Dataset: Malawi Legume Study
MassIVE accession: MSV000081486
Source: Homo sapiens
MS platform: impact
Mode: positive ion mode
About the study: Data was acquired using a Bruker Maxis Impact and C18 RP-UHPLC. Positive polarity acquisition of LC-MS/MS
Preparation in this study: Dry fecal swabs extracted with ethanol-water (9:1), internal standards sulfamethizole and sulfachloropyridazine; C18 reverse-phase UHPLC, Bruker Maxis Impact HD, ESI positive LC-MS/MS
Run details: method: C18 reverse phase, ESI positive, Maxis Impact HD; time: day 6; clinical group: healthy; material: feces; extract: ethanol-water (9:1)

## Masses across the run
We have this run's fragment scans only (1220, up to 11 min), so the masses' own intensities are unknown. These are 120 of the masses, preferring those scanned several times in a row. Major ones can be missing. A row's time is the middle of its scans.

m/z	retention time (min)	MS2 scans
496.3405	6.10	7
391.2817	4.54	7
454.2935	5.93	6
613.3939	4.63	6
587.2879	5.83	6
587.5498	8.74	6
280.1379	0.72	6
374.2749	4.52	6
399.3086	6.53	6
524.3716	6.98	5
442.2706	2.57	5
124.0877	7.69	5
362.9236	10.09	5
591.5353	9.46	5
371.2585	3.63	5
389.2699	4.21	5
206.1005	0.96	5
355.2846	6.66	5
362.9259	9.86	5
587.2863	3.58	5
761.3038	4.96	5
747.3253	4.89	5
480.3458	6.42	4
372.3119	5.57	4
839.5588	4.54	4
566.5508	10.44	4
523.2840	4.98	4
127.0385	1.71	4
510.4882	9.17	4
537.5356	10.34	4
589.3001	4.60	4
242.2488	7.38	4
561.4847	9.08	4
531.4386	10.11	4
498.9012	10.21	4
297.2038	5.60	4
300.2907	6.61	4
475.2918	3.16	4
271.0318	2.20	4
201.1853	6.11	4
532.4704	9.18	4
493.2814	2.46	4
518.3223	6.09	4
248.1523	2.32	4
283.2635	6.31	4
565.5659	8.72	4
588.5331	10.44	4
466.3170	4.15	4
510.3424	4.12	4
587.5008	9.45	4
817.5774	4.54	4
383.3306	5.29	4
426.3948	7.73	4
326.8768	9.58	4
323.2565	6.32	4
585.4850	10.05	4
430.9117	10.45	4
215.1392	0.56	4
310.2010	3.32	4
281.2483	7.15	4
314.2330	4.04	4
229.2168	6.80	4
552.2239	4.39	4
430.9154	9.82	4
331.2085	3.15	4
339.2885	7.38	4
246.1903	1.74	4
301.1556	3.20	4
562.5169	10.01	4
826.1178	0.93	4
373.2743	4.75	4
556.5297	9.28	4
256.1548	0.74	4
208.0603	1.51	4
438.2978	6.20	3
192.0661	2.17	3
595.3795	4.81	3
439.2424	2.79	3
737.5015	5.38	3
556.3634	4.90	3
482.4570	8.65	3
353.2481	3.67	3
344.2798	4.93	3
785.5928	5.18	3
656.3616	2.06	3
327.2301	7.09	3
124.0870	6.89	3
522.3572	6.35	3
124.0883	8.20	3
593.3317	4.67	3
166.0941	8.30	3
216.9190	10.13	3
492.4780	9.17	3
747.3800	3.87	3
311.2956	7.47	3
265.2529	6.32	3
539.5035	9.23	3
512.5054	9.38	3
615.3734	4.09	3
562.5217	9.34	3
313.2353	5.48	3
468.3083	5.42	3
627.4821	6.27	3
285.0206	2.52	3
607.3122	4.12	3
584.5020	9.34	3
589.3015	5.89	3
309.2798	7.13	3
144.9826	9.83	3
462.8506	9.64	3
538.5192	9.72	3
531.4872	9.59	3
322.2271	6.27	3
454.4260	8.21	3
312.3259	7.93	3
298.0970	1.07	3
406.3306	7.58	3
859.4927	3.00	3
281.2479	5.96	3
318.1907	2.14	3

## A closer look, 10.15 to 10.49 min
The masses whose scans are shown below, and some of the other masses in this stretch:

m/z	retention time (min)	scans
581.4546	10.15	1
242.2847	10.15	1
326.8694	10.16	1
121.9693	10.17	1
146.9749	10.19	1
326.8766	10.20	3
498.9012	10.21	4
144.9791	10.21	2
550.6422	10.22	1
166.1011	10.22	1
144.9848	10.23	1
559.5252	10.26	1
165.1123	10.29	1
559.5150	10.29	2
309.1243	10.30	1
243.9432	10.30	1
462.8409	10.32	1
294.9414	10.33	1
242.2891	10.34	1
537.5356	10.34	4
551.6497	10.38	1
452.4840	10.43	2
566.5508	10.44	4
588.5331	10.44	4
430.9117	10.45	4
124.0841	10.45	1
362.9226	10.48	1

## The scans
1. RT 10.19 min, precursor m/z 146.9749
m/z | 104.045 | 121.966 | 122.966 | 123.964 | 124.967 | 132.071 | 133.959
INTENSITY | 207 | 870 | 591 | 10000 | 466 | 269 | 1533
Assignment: Likely inorganic or metal-containing ion. (p = 0.80)

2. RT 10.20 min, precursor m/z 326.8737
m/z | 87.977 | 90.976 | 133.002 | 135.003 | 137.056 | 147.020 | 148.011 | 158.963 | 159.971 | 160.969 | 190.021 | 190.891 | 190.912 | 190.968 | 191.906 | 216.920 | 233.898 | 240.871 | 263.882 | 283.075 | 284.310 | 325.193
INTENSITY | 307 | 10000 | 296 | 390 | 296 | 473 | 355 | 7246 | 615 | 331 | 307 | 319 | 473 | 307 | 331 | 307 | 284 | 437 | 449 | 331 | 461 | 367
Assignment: Likely inorganic or metal-containing ion. (p = 0.80)

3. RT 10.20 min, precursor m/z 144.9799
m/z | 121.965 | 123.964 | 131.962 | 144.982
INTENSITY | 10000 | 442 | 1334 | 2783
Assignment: Likely inorganic or metal-containing ion. This scan alone may not settle the call. (p = 0.77)

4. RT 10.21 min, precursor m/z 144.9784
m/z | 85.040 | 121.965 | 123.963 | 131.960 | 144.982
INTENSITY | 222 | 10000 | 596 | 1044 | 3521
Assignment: Likely inorganic or metal-containing ion. (p = 0.80)

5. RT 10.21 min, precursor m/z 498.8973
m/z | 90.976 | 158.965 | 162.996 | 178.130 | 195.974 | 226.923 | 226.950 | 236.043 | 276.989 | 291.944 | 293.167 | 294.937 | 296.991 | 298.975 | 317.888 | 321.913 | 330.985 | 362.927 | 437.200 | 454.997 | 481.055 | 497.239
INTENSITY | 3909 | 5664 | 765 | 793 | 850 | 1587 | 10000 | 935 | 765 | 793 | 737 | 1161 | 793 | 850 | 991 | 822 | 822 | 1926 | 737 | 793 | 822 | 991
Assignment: Likely salt cluster ion. This scan alone may not settle the call. (p = 0.70)

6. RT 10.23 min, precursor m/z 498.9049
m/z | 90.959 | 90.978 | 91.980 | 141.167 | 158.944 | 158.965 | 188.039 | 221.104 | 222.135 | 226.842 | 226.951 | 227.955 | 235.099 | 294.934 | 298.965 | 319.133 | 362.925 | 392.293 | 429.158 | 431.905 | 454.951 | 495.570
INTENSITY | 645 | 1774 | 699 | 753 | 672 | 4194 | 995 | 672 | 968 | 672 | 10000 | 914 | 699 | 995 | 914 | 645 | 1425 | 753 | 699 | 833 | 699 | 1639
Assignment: Likely salt cluster ion. This scan alone may not settle the call. (p = 0.74)

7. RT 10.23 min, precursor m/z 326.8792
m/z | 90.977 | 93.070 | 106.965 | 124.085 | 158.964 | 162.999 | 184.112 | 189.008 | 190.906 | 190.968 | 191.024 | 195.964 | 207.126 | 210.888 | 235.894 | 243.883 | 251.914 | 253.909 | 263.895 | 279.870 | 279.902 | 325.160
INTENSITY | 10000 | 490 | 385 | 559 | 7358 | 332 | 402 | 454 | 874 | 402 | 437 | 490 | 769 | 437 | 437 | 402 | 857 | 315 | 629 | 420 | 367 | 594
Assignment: Likely inorganic or metal-containing ion. This scan alone may not settle the call. (p = 0.78)

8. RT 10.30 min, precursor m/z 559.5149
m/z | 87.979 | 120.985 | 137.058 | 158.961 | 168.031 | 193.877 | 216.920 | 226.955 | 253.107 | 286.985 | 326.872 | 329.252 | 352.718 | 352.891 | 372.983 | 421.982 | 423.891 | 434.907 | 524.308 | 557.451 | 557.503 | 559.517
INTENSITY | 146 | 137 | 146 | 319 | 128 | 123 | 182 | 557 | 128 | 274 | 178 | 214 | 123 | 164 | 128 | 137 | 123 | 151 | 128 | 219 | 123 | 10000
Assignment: Ion formula probably C34H68N2NaO2+. This ion alone may not settle the call.

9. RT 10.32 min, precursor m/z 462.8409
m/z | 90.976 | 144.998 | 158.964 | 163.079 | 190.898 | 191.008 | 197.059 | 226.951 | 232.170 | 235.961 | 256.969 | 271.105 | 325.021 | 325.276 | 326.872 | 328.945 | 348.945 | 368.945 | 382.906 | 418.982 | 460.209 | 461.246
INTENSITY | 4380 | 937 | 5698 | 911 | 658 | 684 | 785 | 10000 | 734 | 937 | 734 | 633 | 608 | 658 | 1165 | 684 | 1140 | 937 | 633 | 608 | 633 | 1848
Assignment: Likely inorganic or metal-containing ion. This scan alone may not settle the call. (p = 0.73)

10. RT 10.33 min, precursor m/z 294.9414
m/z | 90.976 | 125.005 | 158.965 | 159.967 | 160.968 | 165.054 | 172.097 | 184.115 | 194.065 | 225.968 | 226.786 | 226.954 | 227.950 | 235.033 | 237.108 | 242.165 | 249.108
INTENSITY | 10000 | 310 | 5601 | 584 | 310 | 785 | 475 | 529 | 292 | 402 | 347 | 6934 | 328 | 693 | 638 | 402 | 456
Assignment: Likely salt cluster ion. (p = 0.80)

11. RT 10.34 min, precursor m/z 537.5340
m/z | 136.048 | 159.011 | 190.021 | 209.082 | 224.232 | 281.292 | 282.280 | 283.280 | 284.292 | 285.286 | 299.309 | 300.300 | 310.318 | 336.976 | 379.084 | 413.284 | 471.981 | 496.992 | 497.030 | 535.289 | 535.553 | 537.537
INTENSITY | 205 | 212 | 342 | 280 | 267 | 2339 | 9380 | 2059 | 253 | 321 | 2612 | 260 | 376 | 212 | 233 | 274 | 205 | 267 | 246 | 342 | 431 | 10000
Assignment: Tentatively N-[2-(hexadecanoylamino)ethyl]hexadecanamide, CCCCCCCCCCCCCCCC(=O)NCCNC(=O)CCCCCCCCCCCCCCC or a related isomer (C34H68N2O2, [M+H]+). (p = 0.59). Likely class: Fatty Acyls. This scan alone may not settle the call.
Annotated peaks:
- 537.537 precursor
- 282.280 C18H36NO+

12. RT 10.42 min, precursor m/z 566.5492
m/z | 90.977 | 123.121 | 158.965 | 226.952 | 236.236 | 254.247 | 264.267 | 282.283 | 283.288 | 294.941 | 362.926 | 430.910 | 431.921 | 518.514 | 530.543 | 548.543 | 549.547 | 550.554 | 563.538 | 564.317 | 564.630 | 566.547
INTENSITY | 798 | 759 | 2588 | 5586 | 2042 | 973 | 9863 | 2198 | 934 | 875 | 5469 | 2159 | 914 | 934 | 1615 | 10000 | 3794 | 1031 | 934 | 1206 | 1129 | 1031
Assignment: Probably Cer 36:1;O2, C36H71NO3, as [M+H]+. (p = 0.78).
Annotated peaks:
- 566.547 precursor
- 548.543 C36H70NO2+
- 264.267 C18H34N+
- 254.247 C16H32NO+
- 236.236 C16H30N+

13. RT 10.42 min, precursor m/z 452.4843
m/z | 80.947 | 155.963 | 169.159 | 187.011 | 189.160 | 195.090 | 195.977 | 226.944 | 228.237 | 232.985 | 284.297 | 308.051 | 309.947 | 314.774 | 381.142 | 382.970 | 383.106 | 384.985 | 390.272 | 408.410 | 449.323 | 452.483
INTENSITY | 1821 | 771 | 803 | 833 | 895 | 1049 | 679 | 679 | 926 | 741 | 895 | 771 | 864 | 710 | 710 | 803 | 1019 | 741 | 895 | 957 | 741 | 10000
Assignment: Ion formula probably C30H62NO+. This scan alone may not settle the call.

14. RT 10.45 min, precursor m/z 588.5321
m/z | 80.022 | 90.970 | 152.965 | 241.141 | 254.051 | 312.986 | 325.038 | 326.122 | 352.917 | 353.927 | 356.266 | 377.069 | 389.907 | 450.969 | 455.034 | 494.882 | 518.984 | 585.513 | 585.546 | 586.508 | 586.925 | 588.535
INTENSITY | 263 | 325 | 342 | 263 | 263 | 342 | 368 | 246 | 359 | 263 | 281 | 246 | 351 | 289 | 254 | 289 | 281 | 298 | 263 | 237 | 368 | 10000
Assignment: Comes out with scan 12, and together they fit one molecule, C36H71NO3, as [M+H]+ there and [M+Na]+ here. From this scan alone: Ion formula probably C38H70NO3+. This scan alone may not settle the call.

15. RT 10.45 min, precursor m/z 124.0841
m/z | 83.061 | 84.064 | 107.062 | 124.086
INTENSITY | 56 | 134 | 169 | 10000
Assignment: Ion formula probably C6H10N3+. (p = 0.90).
Annotated peaks:
- 124.086 precursor
- 107.062 C6H7N2+
- 83.061 C4H7N2+

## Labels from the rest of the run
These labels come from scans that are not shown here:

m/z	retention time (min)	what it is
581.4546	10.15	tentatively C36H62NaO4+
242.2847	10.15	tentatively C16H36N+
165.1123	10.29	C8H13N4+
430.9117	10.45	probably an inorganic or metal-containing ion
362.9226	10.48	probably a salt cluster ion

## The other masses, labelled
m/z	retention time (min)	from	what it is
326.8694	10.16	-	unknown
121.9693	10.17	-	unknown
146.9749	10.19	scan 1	probably an inorganic or metal-containing ion
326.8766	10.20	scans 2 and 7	probably an inorganic or metal-containing ion
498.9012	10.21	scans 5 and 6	probably a salt cluster ion
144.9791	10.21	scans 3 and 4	probably an inorganic or metal-containing ion
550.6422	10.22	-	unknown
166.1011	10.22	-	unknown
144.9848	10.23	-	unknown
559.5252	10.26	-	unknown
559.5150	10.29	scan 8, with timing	probably [M+Na]+ of the molecule that gives 537.5356 (tentatively N-[2-(hexadecanoylamino)ethyl]hexadecanamide or an isomer), usually a lab contaminant
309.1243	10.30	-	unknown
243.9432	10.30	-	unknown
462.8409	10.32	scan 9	probably an inorganic or metal-containing ion
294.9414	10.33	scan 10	probably a salt cluster ion
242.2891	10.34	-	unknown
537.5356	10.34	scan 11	tentatively N-[2-(hexadecanoylamino)ethyl]hexadecanamide or an isomer, C34H68N2O2 [M+H]+, usually a lab contaminant
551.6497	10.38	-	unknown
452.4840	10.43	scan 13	tentatively C30H62NO+
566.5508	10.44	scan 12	likely Cer 36:1;O2, C36H71NO3 [M+H]+
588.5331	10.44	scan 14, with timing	tentatively C38H70NO3+, though it may just be [M+Na]+ of the molecule that gives 566.5508 (likely Cer 36:1;O2)
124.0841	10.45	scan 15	tentatively C6H10N3+

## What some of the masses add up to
- At 10.34 min, 2 masses probably come from one molecule, tentatively N-[2-(hexadecanoylamino)ethyl]hexadecanamide or an isomer (C34H68N2O2), usually a lab contaminant: 537.5356 [M+H]+ and 559.5150 [M+Na]+.